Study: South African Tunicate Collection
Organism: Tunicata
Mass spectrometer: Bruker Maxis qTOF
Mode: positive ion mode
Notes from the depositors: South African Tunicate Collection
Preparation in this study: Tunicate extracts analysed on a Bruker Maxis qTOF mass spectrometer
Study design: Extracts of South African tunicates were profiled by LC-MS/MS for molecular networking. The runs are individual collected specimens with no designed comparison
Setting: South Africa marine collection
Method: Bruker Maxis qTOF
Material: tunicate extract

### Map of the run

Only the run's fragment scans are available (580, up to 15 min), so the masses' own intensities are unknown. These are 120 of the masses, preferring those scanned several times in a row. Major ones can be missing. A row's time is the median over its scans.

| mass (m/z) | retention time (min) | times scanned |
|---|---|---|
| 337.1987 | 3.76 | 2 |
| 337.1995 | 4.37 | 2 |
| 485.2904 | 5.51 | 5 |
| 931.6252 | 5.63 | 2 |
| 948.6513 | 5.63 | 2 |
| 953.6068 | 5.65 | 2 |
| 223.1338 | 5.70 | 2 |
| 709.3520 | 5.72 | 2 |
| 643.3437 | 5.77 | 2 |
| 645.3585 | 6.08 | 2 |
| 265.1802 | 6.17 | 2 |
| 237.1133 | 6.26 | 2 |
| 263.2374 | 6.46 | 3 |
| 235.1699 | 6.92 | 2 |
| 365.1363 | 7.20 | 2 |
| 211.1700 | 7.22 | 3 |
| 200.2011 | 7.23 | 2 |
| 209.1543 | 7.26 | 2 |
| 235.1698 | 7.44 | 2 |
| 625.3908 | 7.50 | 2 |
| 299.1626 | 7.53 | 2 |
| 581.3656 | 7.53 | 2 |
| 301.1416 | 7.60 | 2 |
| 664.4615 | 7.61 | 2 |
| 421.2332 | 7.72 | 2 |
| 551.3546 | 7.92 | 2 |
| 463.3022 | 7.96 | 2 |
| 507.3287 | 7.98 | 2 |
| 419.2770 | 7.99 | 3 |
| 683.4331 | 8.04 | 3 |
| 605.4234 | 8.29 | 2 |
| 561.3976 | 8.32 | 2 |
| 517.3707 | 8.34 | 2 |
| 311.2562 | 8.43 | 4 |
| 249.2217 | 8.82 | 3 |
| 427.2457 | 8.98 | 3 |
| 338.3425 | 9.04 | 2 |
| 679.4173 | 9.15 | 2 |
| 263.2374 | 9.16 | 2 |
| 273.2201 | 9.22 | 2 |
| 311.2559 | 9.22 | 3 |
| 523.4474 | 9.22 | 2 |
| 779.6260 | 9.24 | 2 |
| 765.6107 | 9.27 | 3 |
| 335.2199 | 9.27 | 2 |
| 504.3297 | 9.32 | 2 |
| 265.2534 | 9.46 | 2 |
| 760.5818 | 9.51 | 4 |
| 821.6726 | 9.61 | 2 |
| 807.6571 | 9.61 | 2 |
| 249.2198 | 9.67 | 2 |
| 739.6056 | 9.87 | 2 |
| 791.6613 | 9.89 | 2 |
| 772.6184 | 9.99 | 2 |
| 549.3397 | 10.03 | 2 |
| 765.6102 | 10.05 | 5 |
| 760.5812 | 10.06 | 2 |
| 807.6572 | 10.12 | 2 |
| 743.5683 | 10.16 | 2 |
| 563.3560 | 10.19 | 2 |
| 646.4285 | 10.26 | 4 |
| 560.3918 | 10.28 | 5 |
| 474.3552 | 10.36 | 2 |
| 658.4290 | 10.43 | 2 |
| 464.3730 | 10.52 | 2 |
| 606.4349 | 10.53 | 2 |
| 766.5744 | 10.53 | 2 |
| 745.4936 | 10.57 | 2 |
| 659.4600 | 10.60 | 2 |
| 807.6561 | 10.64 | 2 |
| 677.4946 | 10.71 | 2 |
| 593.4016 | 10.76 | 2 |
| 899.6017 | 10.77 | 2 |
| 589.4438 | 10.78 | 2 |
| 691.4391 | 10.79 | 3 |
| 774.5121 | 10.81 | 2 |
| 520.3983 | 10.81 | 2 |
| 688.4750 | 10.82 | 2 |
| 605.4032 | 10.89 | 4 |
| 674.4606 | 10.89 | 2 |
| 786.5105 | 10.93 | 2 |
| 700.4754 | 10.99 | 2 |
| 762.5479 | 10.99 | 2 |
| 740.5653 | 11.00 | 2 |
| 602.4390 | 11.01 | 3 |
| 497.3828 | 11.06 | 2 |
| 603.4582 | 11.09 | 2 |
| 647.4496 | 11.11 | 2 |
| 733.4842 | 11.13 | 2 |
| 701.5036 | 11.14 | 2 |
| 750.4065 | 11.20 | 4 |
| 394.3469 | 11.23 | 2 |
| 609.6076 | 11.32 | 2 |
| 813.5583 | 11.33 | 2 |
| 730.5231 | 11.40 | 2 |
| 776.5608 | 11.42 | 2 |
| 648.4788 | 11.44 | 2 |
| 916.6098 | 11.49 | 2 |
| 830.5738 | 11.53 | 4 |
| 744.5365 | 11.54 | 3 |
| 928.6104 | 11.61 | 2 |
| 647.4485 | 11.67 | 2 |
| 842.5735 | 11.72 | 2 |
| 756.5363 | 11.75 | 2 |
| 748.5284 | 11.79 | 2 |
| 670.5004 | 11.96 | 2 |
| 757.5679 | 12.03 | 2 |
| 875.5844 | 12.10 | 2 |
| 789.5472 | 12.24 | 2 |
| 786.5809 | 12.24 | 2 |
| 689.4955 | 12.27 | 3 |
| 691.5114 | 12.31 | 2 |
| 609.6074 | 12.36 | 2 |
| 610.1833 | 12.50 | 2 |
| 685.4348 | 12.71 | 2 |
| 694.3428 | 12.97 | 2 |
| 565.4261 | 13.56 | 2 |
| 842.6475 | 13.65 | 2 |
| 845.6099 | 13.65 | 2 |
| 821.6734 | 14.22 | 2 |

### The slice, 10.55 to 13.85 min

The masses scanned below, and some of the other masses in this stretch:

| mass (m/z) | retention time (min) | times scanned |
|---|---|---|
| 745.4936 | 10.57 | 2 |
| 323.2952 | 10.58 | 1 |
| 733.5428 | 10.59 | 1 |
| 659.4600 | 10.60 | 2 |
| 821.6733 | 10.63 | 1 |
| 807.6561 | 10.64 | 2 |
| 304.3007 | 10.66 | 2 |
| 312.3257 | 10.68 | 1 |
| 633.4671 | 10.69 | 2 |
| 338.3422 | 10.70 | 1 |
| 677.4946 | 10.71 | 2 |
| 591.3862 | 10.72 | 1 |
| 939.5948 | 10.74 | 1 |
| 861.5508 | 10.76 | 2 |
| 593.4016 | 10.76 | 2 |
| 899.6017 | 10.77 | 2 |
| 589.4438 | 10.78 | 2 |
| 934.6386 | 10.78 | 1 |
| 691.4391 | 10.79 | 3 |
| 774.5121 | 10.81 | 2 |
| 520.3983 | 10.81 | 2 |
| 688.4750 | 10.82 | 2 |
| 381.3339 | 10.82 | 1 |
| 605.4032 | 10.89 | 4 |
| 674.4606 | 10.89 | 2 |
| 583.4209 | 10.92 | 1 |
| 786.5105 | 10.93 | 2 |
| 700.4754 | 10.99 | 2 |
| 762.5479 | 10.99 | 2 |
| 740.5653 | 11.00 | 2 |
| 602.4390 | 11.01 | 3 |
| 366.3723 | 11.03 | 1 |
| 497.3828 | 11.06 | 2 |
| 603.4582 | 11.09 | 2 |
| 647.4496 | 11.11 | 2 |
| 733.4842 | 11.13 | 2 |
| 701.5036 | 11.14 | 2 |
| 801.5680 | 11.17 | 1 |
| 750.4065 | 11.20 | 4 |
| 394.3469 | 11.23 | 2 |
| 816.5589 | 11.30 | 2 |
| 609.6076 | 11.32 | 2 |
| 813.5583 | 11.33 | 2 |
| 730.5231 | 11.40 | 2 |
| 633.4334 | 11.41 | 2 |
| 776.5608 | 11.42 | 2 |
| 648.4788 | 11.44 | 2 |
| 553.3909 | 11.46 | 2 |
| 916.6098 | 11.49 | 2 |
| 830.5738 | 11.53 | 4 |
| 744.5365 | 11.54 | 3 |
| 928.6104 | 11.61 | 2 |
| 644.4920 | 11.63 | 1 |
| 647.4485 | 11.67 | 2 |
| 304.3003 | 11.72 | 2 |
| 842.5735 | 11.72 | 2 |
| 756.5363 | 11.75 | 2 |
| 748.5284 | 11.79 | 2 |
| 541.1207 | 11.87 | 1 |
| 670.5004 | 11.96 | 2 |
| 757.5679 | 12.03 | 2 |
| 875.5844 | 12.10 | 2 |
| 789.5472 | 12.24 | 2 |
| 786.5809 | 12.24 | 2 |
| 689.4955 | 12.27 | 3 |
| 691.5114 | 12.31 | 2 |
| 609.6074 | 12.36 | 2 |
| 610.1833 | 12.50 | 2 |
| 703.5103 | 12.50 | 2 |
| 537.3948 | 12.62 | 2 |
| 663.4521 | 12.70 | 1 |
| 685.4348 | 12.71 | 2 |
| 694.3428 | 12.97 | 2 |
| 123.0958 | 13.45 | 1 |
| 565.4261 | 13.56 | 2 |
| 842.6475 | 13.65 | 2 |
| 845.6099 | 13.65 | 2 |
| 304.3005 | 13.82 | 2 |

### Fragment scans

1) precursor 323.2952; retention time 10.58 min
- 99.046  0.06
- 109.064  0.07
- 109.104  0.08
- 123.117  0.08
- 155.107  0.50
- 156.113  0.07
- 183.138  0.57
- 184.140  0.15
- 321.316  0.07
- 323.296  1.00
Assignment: C21H39O2+; most likely C21H38O2 as [M+H]+. No structure assigned. A better scan would help confirm this. Estimated probability 0.72.
Annotated peaks:
- m/z 109.064 C7H9O+
- m/z 123.117 C9H15+
- m/z 155.107 C9H15O2+
- m/z 183.138 C11H19O2+
- m/z 323.296 precursor
Candidates for C21H38O2 [M+H]+, with the chance of each:
- decyl undec-10-ynoate, C#CCCCCCCCCC(=O)OCCCCCCCCCC: 16%
- 3-Hexadecyl-5-methylfuran-2(5H)-one, CCCCCCCCCCCCCCCCC1=CC(C)OC1=O: 5%
- other: 79%

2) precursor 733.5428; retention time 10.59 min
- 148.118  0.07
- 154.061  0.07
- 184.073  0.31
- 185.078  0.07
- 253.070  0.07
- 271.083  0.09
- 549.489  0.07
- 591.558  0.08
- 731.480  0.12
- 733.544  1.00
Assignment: Not annotated.

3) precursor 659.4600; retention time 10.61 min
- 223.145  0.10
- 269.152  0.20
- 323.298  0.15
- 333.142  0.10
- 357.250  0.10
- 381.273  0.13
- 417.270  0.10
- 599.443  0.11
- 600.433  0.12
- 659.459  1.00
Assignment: Ion formula probably C36H64N2NaO7+. This spectrum alone may not be enough to confirm it. Estimated probability 0.53.
Annotated peaks:
- m/z 357.250 C20H34N2NaO2+
- m/z 659.459 precursor

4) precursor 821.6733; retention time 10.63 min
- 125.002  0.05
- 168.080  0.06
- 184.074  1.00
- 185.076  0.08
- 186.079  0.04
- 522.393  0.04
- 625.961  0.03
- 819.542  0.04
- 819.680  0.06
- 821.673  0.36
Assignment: Ion formula probably C45H94N2O8P+. Estimated probability 0.62.
Annotated peaks:
- m/z 184.074 C5H15NO4P+
- m/z 821.673 precursor

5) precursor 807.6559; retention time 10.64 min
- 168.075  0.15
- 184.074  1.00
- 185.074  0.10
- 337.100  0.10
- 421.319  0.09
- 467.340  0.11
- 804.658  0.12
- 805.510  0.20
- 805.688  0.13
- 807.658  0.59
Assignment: Ion formula probably C44H92N2O8P+. Estimated probability 0.79.
Annotated peaks:
- m/z 184.074 C5H15NO4P+
- m/z 807.658 precursor

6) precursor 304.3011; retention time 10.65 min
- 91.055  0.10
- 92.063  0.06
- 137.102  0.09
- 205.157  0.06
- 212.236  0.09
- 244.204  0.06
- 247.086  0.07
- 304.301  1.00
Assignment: [M]+ of C21H38N; a weak lead is Benzododecinium, CCCCCCCCCCCC[N+](C)(C)Cc1ccccc1 or something close to it.

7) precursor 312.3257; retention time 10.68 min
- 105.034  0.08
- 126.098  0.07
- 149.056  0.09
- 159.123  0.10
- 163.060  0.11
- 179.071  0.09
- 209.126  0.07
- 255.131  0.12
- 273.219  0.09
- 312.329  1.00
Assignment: Ion formula probably C20H42NO+. This spectrum alone may not be enough to confirm it.

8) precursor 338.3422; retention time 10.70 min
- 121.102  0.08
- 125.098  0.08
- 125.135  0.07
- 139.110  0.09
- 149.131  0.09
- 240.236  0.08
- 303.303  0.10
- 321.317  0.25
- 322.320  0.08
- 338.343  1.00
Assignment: Likely the lipid FA 22:1 amide (C22H43NO, [M+H]+).

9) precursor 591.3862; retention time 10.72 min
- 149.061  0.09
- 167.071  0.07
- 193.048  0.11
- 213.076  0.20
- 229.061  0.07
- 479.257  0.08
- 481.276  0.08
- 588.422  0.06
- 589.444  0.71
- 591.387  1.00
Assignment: Ion formula probably C32H56NaO8+. A better scan would help confirm this.

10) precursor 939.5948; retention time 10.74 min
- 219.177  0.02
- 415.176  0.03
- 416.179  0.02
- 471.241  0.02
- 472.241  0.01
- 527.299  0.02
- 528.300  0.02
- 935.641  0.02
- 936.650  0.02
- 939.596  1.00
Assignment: [M+Na]+ of C56H84O10; a weak lead is CC(C)(C)c1cc(CCC(=O)OCC(CO)(COC(=O)CCc2cc(C(C)(C)C)c(O)c(C(C)(C)C)c2)COC(=O)CCc2cc(C(C)(C)C)c(O)c(C(C)(C)C)c2)cc(C(C)(C)C)c1O or something close to it. Estimated probability 0.51.
Annotated peaks:
- m/z 471.241 C27H35O7+
- m/z 939.596 precursor
Candidates for C56H84O10 [M+Na]+, with the chance of each:
- CC(C)(C)c1cc(CCC(=O)OCC(CO)(COC(=O)CCc2cc(C(C)(C)C)c(O)c(C(C)(C)C)c2)COC(=O)CCc2cc(C(C)(C)C)c(O)c(C(C)(C)C)c2)cc(C(C)(C)C)c1O: 38%
- COCC(COC(=O)CCc1cc(C(C)C)c(O)c(C(C)(C)C)c1)(COC(=O)CCc1cc(C(C)(C)C)c(O)c(C(C)(C)C)c1)COC(=O)CCc1cc(C(C)(C)C)c(O)c(C(C)(C)C)c1: 5%
- other: 57%

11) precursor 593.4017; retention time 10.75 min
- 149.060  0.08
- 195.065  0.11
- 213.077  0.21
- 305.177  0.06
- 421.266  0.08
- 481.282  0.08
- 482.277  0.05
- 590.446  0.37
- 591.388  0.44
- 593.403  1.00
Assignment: Ion formula probably C32H58NaO8+.

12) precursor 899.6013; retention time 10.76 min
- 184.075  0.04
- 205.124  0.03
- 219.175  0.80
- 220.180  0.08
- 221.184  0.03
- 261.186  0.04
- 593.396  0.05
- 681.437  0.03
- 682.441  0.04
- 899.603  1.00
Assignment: Ion formula probably C56H83O9+. Estimated probability 0.67.
Annotated peaks:
- m/z 219.175 C15H23O+
- m/z 261.186 C17H25O2+
- m/z 593.396 C41H53O3+
- m/z 899.603 precursor
Candidates for C56H84O10 [M+H-H2O]+, with the chance of each:
- CC(C)(C)c1cc(CCC(=O)OCC(CO)(COC(=O)CCc2cc(C(C)(C)C)c(O)c(C(C)(C)C)c2)COC(=O)CCc2cc(C(C)(C)C)c(O)c(C(C)(C)C)c2)cc(C(C)(C)C)c1O: 32%
- other: 68%

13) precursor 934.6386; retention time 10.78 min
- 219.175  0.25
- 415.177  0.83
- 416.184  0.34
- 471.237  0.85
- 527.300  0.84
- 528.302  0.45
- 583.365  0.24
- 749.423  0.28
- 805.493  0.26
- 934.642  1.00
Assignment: Elutes with scan 10, and the two masses fit one molecule, C56H84O10, as [M+Na]+ there and [M+NH4]+ here. [M+NH4]+ of C56H84O10; a weak lead is CC(C)(C)c1cc(CCC(=O)OCC(CO)(COC(=O)CCc2cc(C(C)(C)C)c(O)c(C(C)(C)C)c2)COC(=O)CCc2cc(C(C)(C)C)c(O)c(C(C)(C)C)c2)cc(C(C)(C)C)c1O or something close to it. This ion alone may not settle the call. Estimated probability 0.51.
Annotated peaks:
- m/z 219.175 C15H23O+
- m/z 415.177 C23H27O7+
- m/z 471.237 C27H35O7+
- m/z 527.300 C31H43O7+
- m/z 583.365 C35H51O7+
- m/z 749.423 C44H61O10+
- m/z 805.493 C48H69O10+
- m/z 934.642 precursor

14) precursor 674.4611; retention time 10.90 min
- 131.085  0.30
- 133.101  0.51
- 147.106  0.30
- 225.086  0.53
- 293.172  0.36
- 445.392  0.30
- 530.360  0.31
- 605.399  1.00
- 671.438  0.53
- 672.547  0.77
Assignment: By mass alone: 133.101 C10H13+.

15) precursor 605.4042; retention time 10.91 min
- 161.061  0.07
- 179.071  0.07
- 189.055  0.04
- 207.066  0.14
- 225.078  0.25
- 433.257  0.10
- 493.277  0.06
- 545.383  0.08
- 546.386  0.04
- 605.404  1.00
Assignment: Ion formula probably C33H58NaO8+. Estimated probability 0.67.
Annotated peaks:
- m/z 161.061 C10H9O2+
- m/z 179.071 C10H11O3+
- m/z 189.055 C11H9O3+
- m/z 207.066 C11H11O4+
- m/z 225.078 C11H13O5+
- m/z 433.257 C23H38NaO6+
- m/z 493.277 C25H42NaO8+
- m/z 545.383 C31H54NaO6+ (loss of C2H4O2)
- m/z 605.404 precursor

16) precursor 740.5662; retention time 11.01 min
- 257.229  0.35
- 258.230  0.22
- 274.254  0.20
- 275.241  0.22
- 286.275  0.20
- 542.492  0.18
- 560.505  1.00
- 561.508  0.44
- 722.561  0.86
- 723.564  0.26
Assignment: C42H78NO9+; most likely C42H77NO9 as [M+H]+. No structure assigned. Estimated probability 0.95. Class: Sphingolipids.
Annotated peaks:
- m/z 257.229 C19H29+
- m/z 274.254 C19H32N+
- m/z 286.275 C17H36NO2+
- m/z 542.492 C36H64NO2+
- m/z 560.505 C36H66NO3+
- m/z 722.561 C42H76NO8+ (loss of H2O)

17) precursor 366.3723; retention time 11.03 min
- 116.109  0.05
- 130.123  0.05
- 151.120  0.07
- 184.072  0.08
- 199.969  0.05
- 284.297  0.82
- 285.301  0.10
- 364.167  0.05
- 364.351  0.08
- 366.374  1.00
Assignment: Ion formula C24H48NO+; adduct and structure open. A better scan would help confirm this. Estimated probability 0.95.
Annotated peaks:
- m/z 130.123 C7H16NO+
- m/z 284.297 C18H38NO+ (loss of C6H10)
- m/z 366.374 precursor
Candidates for C24H47NO [M+H]+, with the chance of each:
- N-cyclohexyloctadecanamide, CCCCCCCCCCCCCCCCCC(=O)NC1CCCCC1: 34%
- N-(3-ethylcyclobutyl)octadecanamide, CCCCCCCCCCCCCCCCCC(=O)NC1CC(CC)C1: 4%
- N-cyclohexyl-7-ethyl-2-pentylundecanamide, CCCCCC(CCCCC(CC)CCCC)C(=O)NC1CCCCC1: 3%
- other: 59%

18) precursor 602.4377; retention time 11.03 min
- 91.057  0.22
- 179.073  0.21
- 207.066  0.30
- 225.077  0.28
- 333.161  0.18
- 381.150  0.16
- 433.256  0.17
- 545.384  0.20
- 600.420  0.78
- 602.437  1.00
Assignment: No annotation.

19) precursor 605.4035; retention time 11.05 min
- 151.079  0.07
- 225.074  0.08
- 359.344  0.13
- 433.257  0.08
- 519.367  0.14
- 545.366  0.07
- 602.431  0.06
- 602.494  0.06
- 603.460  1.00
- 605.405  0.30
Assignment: Ion formula probably C33H58NaO8+. A better scan would help confirm this.

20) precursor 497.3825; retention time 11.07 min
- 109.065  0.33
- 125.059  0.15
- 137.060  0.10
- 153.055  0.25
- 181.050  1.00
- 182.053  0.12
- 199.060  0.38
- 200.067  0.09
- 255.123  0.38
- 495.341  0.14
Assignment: C29H53O6+; most likely C29H52O6 as [M+H]+. No structure assigned. A better scan would help confirm this. Estimated probability 0.75.
Annotated peaks:
- m/z 109.065 C7H9O+
- m/z 137.060 C8H9O2+
- m/z 153.055 C8H9O3+
- m/z 181.050 C9H9O4+
- m/z 199.060 C9H11O5+
- m/z 255.123 C13H19O5+

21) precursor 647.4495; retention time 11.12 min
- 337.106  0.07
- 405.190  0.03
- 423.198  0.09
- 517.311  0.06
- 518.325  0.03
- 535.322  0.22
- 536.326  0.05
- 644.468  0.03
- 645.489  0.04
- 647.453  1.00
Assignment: Candidate ion formulas, none certain: C36H64NaO8+ 0.14.

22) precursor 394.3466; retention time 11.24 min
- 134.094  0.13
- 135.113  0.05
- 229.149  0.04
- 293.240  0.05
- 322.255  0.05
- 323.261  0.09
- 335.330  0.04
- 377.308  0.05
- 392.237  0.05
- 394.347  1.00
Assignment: Ion formula C28H44N+; adduct and structure open.

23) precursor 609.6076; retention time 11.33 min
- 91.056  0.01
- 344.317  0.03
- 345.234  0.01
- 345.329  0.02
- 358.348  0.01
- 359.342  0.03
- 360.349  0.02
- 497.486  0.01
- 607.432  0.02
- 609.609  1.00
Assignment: Candidate ion formulas, none certain: C42H77N2+ 0.12.

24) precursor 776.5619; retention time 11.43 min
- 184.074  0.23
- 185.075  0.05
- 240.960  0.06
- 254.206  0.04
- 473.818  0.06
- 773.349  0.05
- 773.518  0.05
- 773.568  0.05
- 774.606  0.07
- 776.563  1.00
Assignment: Ion formula probably C45H79NO7P+.

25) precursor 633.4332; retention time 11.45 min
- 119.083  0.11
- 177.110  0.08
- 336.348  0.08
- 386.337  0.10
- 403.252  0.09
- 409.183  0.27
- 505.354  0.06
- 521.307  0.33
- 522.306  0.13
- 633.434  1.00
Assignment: Ion formula probably C35H62NaO8+. Estimated probability 0.81.
Annotated peaks:
- m/z 409.183 C19H30NaO8+
- m/z 521.307 C27H46NaO8+
- m/z 633.434 precursor

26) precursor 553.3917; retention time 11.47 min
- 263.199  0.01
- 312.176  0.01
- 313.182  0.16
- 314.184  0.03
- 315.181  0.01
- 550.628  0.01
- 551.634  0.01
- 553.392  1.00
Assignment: C30H58NaO5S+; most likely C30H58O5S as [M+Na]+. No structure assigned. Estimated probability 0.70.
Candidates for C30H58O5S [M+Na]+, with the chance of each:
- Didodecyl 3,3'-sulphinylbispropionate, CCCCCCCCCCCCOC(=O)CC[S+]([O-])CCC(=O)OCCCCCCCCCCCC: 37%
- other: 63%

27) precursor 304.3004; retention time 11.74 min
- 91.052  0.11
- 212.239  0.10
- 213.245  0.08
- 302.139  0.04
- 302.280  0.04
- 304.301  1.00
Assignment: Ion formula C21H38N+; adduct and structure open.

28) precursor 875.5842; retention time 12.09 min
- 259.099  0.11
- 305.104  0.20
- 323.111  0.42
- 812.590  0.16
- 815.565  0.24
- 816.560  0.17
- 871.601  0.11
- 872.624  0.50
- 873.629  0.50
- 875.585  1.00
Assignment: Ion formula probably C48H84NaO12+.

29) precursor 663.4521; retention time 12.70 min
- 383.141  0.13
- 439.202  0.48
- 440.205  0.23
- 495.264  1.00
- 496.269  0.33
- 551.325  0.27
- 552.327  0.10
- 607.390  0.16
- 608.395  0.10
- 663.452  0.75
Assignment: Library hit: Tris(2,4-di-tert-butylphenyl)phosphate; C42H63O4P; [M+H]+; CC(C)(C)c1ccc(OP(=O)(Oc2ccc(C(C)(C)C)cc2C(C)(C)C)Oc2ccc(C(C)(C)C)cc2C(C)(C)C)c(C(C)(C)C)c1. Compound class: Organic acids and derivatives / Organic phosphoric acids and derivatives.
Annotated peaks:
- m/z 383.141 C22H24O4P+
- m/z 439.202 C26H32O4P+
- m/z 495.264 C30H40O4P+
- m/z 607.390 C38H56O4P+ (loss of C4H8)
- m/z 663.452 precursor

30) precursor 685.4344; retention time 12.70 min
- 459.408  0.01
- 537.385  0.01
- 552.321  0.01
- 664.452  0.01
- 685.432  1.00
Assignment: Elutes with scan 29, and the two masses fit one molecule, C42H63O4P, as [M+H]+ there and [M+Na]+ here. The ion is then C42H63NaO4P+.

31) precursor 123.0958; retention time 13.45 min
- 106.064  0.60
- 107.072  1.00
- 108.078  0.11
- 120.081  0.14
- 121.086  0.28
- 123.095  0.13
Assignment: No annotation.

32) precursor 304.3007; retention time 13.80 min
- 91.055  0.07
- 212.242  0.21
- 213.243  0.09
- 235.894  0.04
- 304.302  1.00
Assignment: Ion formula C21H38N+; adduct and structure open. A better scan would help confirm this.

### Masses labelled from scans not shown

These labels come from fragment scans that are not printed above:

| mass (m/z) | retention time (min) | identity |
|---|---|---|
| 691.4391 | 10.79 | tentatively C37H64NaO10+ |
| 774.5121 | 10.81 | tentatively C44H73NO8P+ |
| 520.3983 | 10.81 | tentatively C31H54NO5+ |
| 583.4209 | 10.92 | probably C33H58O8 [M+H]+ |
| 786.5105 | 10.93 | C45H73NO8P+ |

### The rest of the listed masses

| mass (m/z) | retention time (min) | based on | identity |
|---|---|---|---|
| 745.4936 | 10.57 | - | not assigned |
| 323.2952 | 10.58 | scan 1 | probably C21H38O2 [M+H]+ |
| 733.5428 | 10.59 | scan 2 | not assigned |
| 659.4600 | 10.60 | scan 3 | tentatively C36H64N2NaO7+ |
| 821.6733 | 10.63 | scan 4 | tentatively C45H94N2O8P+ |
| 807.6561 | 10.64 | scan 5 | tentatively C44H92N2O8P+ |
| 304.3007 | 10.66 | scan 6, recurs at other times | tentatively Benzododecinium or an isomer, C21H38N [M]+, usually a lab contaminant (perhaps background, or a peak's tail) |
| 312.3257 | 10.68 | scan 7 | tentatively C20H42NO+ |
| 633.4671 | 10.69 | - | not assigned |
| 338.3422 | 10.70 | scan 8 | likely FA 22:1 amide, C22H43NO [M+H]+, usually a lab contaminant |
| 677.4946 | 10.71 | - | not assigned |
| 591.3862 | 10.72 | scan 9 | tentatively C32H56NaO8+ |
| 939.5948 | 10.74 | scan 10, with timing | probably [M+Na]+ of the molecule that gives 934.6386 (C56H84O10), usually a lab contaminant |
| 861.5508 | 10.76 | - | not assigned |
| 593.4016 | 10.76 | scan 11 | tentatively C32H58NaO8+ |
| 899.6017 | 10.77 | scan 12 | tentatively C56H83O9+ |
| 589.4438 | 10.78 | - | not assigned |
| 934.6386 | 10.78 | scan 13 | tentatively CC(C)(C)c1cc(CCC(=O)OCC(CO)(COC(=O)CCc2cc(C(C)(C)C)c(O)c(C(C)(C)C)c2)COC(=O)CCc2cc(C(C)(C)C)c(O)c(C(C)(C)C)c2)cc(C(C)(C)C)c1O or an isomer, C56H84O10 [M+NH4]+, usually a lab contaminant |
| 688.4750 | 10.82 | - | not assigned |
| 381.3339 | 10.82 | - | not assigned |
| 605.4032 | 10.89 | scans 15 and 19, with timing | probably [M+Na]+ of the molecule that gives 583.4209 (C33H58O8) |
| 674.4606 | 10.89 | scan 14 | not assigned |
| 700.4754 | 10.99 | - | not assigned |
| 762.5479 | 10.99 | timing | probably [M+Na]+ of the molecule that gives 740.5653 (C42H77NO9) |
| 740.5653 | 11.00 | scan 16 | probably C42H77NO9 [M+H]+ |
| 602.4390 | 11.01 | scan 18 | not assigned |
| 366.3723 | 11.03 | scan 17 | probably C24H48NO+ |
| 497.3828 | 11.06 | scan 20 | probably C29H52O6 [M+H]+ |
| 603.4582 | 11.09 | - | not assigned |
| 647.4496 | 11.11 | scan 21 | not assigned |
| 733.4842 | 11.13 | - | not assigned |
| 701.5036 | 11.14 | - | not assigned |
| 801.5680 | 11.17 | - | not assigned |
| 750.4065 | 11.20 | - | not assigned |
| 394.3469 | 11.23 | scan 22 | probably C28H44N+ |
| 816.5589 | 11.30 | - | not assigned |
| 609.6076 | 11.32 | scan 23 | not assigned |
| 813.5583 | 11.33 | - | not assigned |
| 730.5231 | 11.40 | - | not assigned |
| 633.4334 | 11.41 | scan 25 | tentatively C35H62NaO8+ |
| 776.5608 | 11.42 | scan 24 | tentatively C45H79NO7P+ |
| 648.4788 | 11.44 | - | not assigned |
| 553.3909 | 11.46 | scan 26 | probably C30H58O5S [M+Na]+ |
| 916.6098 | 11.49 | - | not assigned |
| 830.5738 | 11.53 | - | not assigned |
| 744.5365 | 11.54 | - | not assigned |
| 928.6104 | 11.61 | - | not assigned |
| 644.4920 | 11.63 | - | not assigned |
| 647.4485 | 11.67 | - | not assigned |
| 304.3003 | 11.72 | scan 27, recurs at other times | probably C21H38N+ (perhaps background, or a peak's tail) |
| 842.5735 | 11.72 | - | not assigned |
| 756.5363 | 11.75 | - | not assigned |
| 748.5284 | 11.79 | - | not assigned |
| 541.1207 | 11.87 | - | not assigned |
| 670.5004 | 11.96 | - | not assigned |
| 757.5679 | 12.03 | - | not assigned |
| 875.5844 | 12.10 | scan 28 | tentatively C48H84NaO12+ |
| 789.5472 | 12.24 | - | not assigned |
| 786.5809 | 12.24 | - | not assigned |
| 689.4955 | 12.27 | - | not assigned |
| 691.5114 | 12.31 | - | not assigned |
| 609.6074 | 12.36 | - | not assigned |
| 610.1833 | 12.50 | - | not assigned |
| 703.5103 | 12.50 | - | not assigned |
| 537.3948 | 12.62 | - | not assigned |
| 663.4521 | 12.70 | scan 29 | putatively Tris(2,4-di-tert-butylphenyl)phosphate, C42H63O4P [M+H]+, usually a lab contaminant |
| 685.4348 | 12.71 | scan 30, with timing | probably [M+Na]+ of the molecule that gives 663.4521 (putatively Tris(2,4-di-tert-butylphenyl)phosphate), usually a lab contaminant |
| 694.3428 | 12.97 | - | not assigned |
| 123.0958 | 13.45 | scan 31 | not assigned |
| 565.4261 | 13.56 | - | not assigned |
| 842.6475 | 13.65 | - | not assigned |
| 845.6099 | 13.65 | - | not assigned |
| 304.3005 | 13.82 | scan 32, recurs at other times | probably C21H38N+ (perhaps background, or a peak's tail) |

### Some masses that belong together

- At 10.78 min, 2 masses probably come from one molecule, tentatively CC(C)(C)c1cc(CCC(=O)OCC(CO)(COC(=O)CCc2cc(C(C)(C)C)c(O)c(C(C)(C)C)c2)COC(=O)CCc2cc(C(C)(C)C)c(O)c(C(C)(C)C)c2)cc(C(C)(C)C)c1O or an isomer (C56H84O10), usually a lab contaminant: 934.6386 [M+NH4]+ and 939.5948 [M+Na]+.
- At 10.92 min, 2 masses probably come from one molecule, C33H58O8: 583.4209 [M+H]+ and 605.4032 [M+Na]+.
- At 11.00 min, 2 masses probably come from one molecule, C42H77NO9: 740.5653 [M+H]+ and 762.5479 [M+Na]+.
- At 12.70 min, 2 masses probably come from one molecule, putatively Tris(2,4-di-tert-butylphenyl)phosphate (C42H63O4P), usually a lab contaminant: 663.4521 [M+H]+ and 685.4348 [M+Na]+.